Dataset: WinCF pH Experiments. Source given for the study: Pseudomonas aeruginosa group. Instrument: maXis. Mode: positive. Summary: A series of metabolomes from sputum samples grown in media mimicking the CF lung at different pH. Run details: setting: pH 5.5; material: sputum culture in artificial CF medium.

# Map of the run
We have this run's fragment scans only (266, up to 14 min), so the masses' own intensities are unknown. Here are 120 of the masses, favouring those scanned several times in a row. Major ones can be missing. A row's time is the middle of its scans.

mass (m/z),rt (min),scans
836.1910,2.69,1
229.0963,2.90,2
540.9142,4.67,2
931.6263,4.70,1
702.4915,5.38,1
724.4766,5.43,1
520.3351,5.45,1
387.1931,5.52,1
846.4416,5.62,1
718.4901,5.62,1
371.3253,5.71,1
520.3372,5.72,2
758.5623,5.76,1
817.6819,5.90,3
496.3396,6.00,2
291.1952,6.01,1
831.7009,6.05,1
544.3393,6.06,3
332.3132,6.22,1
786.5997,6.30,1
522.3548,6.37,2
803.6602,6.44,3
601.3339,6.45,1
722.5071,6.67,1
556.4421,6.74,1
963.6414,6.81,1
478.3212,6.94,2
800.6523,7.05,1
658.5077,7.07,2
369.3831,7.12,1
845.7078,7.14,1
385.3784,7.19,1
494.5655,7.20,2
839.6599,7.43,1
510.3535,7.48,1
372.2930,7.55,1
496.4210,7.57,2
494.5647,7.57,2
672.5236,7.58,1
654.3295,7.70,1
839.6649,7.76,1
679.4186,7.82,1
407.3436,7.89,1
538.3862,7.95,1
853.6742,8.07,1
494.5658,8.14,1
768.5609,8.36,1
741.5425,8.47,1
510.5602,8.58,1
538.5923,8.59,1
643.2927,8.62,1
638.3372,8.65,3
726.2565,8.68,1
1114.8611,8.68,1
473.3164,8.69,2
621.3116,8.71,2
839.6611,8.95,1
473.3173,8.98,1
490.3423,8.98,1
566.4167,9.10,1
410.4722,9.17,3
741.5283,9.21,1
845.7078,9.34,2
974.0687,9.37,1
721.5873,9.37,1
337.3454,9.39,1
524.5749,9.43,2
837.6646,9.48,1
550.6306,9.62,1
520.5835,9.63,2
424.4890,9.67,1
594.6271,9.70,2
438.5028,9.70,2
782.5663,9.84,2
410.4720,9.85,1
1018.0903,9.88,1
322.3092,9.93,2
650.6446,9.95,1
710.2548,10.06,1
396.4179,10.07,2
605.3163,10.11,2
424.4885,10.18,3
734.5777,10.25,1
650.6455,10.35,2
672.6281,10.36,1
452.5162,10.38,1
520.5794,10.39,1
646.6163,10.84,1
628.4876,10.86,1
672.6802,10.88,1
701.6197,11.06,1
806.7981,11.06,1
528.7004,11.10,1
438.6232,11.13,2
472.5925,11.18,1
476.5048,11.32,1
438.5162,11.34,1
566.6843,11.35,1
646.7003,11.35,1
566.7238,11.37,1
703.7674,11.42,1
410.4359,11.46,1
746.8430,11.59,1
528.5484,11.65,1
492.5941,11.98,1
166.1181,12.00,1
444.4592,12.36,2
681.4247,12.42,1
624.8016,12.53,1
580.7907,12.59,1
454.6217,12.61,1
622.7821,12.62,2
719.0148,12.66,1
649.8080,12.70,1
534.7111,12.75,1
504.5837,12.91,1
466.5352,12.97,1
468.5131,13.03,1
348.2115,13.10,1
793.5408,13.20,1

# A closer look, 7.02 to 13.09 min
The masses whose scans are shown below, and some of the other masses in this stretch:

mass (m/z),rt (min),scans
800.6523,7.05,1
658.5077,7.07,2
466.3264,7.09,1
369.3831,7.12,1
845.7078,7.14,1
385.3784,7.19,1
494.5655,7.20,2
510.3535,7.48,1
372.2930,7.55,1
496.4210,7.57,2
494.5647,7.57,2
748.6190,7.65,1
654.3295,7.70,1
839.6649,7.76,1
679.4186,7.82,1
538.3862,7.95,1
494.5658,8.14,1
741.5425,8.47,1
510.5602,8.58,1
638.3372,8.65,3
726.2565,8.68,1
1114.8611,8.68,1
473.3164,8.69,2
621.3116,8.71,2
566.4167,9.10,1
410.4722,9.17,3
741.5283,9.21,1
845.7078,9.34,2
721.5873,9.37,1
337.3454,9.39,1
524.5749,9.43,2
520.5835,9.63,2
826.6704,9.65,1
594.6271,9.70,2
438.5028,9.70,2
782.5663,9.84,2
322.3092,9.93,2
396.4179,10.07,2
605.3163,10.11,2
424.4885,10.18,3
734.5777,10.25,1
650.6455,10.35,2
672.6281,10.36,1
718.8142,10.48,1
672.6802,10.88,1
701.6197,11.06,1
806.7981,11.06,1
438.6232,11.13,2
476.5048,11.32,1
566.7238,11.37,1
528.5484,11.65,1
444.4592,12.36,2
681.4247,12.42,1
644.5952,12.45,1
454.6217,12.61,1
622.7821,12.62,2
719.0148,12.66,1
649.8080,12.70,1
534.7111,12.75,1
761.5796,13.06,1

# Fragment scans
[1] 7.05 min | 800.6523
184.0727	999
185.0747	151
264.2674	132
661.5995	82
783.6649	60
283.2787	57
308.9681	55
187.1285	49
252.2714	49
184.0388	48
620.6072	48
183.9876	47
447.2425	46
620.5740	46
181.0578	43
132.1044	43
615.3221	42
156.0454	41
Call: ether phosphatidylcholine; PC O-38:2; C46H90NO7P; [M+H]+. Sum composition; the individual chains are not resolved.
Peak formulas, by exact mass: 264.2674 C18H34N+; 184.0727 C5H15NO4P+; 184.0388 C11H6NO2+

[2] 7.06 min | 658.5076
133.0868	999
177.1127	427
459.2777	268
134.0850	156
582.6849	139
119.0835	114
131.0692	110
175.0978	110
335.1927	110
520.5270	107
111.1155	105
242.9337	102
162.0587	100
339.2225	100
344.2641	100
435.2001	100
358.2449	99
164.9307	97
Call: Best ion formula, uncertain: C33H72NO11+. (p = 0.59).
Peak formulas, by exact mass: 459.2777 C20H43O11+; 177.1127 C8H17O4+; 175.0978 C11H13NO+•; 133.0868 C6H13O3+; 131.0692 C6H11O3+
Structure candidates for C33H68O11 [M+NH4]+, most likely first: C13-Alcohol-10-ethoxylate, CCCCCCCCCCCCCOCCOCCOCCOCCOCCOCCOCCOCCOCCOCCO: 0.18; CCCCCCCCCCCC(C)OCCOCCOCCOCCOCCOCCOCCOCCOCCOCCO: 0.03; none of these: 0.79

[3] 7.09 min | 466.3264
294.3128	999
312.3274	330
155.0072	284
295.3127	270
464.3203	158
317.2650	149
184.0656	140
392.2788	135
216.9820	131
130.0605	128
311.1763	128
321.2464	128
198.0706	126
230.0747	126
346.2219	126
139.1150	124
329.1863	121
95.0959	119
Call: Ion formula C23H49NO6P+; adduct and structure open. This scan alone may not settle the call.

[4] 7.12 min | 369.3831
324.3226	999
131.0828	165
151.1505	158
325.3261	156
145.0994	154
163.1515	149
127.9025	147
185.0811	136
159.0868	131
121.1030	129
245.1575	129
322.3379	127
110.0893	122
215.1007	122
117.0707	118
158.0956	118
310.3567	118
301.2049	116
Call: Best ion formula, uncertain: C23H49N2O+. Some main peaks are unassigned, so the spectrum may be mixed.

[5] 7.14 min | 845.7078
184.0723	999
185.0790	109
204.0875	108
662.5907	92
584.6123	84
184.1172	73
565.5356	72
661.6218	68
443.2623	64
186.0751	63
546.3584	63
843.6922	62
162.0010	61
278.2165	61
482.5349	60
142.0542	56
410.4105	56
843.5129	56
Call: Likely the lipid PC O-40:2 (C48H94NO7P, [M+NH4]+). (p = 0.74).
Peak formulas, by exact mass: 584.6123 C41H78N+; 184.0723 C5H15NO4P+

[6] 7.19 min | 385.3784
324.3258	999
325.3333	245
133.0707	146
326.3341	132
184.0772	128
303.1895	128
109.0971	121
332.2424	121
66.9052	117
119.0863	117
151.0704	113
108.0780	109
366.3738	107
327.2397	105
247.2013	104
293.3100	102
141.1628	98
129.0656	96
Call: Best ion formula, uncertain: C23H49N2O2+.

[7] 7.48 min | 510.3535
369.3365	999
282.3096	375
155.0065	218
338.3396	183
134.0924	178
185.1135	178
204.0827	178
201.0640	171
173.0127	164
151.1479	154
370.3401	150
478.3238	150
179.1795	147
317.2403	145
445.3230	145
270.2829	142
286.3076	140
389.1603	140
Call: [M+H]+ of LPE 20:0, C25H52NO7P (rule-based lipid annotation). Branching and the place of the chain on the backbone are not determined.
Peak formulas, by exact mass: 369.3365 C23H45O3+; 338.3396 C22H44NO+; 179.1795 C13H23+; 151.1479 C11H19+

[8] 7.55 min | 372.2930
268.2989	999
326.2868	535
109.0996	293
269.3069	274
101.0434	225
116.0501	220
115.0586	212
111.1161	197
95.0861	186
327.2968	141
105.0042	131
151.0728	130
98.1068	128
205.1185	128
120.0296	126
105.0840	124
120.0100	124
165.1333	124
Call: Likely formula C21H41NO2S ([M+H]+, ion C21H42NO2S+). (p = 0.98).
Peak formulas, by exact mass: 326.2868 C20H40NS+; 268.2989 C18H38N+; 111.1161 C8H15+; 95.0861 C7H11+

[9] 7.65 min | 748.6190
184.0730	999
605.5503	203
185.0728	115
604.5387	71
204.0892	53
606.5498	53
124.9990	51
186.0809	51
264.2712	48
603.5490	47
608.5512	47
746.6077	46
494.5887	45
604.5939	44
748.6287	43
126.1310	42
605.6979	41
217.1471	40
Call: Level 3: PC O-34:0 | C42H86NO7P | [M+H]+. Only the total of carbons and double bonds is known.
Peak formulas, by exact mass: 748.6287 precursor; 605.5503 C39H73O4+; 604.5387 C35H75NO4P+; 603.5490 C36H76O4P+; 184.0730 C5H15NO4P+; 124.9990 C2H6O4P+

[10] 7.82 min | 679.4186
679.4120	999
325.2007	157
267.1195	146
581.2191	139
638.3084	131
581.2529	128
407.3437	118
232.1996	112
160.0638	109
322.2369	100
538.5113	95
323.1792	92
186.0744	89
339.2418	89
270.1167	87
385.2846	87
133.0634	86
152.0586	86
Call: Best ion formula, uncertain: C39H60NaO8+. Another ion of the same compound would help confirm this.

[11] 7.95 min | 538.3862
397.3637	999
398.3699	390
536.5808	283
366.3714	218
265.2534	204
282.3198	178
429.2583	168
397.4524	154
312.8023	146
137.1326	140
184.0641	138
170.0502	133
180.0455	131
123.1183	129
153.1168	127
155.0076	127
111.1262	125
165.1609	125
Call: lysophosphatidylethanolamine; LPE 22:0; C27H56NO7P; [M+H]+. Branching and the place of the chain on the backbone are not determined.
Peak formulas, by exact mass: 366.3714 C24H48NO+; 265.2534 C18H33O+; 137.1326 C10H17+

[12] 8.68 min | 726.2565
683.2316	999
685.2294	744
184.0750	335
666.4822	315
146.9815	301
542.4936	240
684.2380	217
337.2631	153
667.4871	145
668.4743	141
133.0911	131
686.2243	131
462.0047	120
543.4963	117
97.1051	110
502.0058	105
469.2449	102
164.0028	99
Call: No confident match or formula.

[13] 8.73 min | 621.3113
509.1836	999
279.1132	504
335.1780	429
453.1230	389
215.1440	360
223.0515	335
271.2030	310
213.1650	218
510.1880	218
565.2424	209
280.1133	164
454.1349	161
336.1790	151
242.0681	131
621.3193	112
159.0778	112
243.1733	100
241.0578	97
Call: Likely formula C33H50O7P2 ([M+H]+, ion C33H51O7P2+). (p = 0.90).
Peak formulas, by exact mass: 509.1836 C25H35O7P2+; 453.1230 C21H27O7P2+; 243.1733 C17H23O+; 223.0515 C11H12O3P+; 215.1440 C15H19O+

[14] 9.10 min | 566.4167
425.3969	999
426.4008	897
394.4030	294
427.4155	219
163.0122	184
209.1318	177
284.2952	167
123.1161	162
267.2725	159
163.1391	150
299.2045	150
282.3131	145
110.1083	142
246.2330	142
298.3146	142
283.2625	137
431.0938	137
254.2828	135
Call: LPE 24:0, C29H60NO7P, [M+H]+; lysophosphatidylethanolamine by its class-specific fragments.
Peak formulas, by exact mass: 427.4155 C27H55O3+; 425.3969 C27H53O3+; 394.4030 C26H52NO+; 284.2952 C18H38NO+; 283.2625 C18H35O2+; 254.2828 C17H36N+; 209.1318 C16H17+; 123.1161 C9H15+

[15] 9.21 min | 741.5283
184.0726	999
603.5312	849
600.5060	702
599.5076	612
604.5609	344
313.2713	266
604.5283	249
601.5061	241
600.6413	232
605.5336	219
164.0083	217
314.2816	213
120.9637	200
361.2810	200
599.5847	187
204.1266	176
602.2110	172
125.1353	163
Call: Best ion formula, uncertain: C41H75NO8P+. What was isolated is the M+1 isotope of that ion. (p = 0.71)

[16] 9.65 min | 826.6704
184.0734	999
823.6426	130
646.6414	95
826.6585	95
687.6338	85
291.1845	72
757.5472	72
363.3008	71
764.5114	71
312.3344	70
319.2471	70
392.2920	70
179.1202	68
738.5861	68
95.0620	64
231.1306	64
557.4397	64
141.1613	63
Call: A weak lead: PC O-40:3, C48H92NO7P, [M+H]+. (p = 0.57).
Peak formulas, by exact mass: 826.6585 precursor; 363.3008 C20H44O3P+; 184.0734 C5H15NO4P+

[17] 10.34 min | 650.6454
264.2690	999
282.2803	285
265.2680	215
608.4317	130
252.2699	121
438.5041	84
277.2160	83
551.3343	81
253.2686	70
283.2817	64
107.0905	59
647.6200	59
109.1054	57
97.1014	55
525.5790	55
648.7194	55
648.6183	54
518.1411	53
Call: The fragments point to ceramide: Cer 18:1;O2/24:0, C42H83NO3, [M+H]+.
Peak formulas, by exact mass: 438.5041 C30H64N+; 282.2803 C18H36NO+; 277.2160 C18H29O2+; 264.2690 C18H34N+; 252.2699 C17H34N+; 97.1014 C7H13+

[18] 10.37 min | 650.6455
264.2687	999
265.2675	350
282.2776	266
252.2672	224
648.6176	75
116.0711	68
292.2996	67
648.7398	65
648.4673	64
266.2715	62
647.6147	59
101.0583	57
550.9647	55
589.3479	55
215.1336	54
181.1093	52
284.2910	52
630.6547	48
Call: ceramide; Cer 18:1;O2/24:0; C42H83NO3; [M+H]+. Double-bond positions are not determined.
Peak formulas, by exact mass: 292.2996 C20H38N+; 282.2776 C18H36NO+; 264.2687 C18H34N+; 252.2672 C17H34N+; 116.0711 C5H10NO2+

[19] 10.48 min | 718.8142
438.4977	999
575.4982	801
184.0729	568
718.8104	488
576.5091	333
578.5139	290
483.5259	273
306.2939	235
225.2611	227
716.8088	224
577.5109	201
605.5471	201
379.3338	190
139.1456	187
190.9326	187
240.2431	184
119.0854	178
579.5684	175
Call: Low-mass fragments fit 119.0854 C9H11+.

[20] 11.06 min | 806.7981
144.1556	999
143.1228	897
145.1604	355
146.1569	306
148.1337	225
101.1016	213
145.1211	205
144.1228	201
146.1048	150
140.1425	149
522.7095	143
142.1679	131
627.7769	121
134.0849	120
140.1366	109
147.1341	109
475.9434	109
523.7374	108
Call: Low-mass fragments fit 148.1337 C7H18NO2+, 140.1425 C9H18N+.

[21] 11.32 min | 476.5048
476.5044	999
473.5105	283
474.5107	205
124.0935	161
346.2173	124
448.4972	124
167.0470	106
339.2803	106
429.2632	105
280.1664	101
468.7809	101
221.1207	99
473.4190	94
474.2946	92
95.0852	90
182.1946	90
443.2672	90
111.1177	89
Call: Low-mass fragments fit 111.1177 C8H15+, 95.0852 C7H11+.

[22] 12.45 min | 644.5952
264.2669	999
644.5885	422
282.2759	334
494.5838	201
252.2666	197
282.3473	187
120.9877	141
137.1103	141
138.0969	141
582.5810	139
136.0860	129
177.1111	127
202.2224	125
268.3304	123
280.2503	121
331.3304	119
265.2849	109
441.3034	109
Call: A weak lead: Cer 40:1;O2, C40H79NO3, [M+Na]+.

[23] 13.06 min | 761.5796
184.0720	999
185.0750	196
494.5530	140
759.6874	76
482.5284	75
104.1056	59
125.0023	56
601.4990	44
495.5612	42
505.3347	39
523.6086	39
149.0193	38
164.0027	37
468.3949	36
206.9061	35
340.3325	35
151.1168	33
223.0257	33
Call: Ion formula C41H82N2O8P+; adduct and structure open. (p = 0.96). Class: Glycerophospholipids.
Peak formulas, by exact mass: 495.5612 C33H71N2+; 482.5284 C32H68NO+; 184.0720 C5H15NO4P+

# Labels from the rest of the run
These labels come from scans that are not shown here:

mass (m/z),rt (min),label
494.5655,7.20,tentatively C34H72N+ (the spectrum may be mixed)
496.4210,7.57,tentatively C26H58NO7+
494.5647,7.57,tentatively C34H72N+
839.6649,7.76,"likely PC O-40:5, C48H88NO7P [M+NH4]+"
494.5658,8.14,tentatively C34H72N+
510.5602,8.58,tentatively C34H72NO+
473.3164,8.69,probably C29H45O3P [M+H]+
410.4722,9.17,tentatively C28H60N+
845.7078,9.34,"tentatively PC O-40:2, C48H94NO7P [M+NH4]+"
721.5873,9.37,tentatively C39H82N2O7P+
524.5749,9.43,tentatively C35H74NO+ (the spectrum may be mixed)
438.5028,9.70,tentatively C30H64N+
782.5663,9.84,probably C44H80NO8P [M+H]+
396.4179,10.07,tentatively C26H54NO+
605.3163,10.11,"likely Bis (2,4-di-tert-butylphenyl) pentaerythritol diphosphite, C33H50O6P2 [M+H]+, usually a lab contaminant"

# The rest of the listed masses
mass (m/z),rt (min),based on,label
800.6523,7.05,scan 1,"PC O-38:2, C46H90NO7P [M+H]+"
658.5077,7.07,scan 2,tentatively C33H72NO11+
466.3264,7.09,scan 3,probably C23H49NO6P+
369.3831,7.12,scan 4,tentatively C23H49N2O+ (the spectrum may be mixed)
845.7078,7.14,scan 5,"likely PC O-40:2, C48H94NO7P [M+NH4]+"
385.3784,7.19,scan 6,tentatively C23H49N2O2+
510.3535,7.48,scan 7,"LPE 20:0, C25H52NO7P [M+H]+"
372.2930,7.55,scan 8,probably C21H41NO2S [M+H]+
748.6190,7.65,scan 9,"PC O-34:0, C42H86NO7P [M+H]+"
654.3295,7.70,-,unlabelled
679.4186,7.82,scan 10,tentatively C39H60NaO8+
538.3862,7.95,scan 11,"LPE 22:0, C27H56NO7P [M+H]+"
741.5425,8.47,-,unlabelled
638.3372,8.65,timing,probably [M+NH4]+ of the molecule that gives 621.3116 (C33H50O7P2)
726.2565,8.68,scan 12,unlabelled
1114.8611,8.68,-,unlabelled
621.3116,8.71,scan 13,probably C33H50O7P2 [M+H]+
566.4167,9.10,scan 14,"LPE 24:0, C29H60NO7P [M+H]+"
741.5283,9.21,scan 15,perhaps an isotope peak of C41H75NO8P+
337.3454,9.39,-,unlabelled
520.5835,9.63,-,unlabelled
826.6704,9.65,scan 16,"tentatively PC O-40:3, C48H92NO7P [M+H]+"
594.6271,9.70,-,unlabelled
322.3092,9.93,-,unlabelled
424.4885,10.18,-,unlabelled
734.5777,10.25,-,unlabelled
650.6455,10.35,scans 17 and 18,"Cer 18:1;O2/24:0, C42H83NO3 [M+H]+"
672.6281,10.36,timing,probably [M+Na]+ of the molecule that gives 650.6455 (Cer 18:1;O2/24:0)
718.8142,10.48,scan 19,unlabelled
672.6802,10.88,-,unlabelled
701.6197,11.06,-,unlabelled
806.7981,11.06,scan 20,unlabelled
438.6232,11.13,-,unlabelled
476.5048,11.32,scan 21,unlabelled
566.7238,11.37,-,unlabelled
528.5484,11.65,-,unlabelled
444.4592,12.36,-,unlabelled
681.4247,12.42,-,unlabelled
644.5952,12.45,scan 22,"tentatively Cer 40:1;O2, C40H79NO3 [M+Na]+"
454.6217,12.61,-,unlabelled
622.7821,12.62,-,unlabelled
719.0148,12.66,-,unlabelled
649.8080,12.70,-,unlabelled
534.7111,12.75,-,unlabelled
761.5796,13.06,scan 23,C41H82N2O8P+

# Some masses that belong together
- At 8.71 min, 2 masses probably come from one molecule, C33H50O7P2: 621.3116 [M+H]+ and 638.3372 [M+NH4]+.
- At 10.35 min, 2 masses probably come from one molecule, Cer 18:1;O2/24:0 (C42H83NO3): 650.6455 [M+H]+ and 672.6281 [M+Na]+.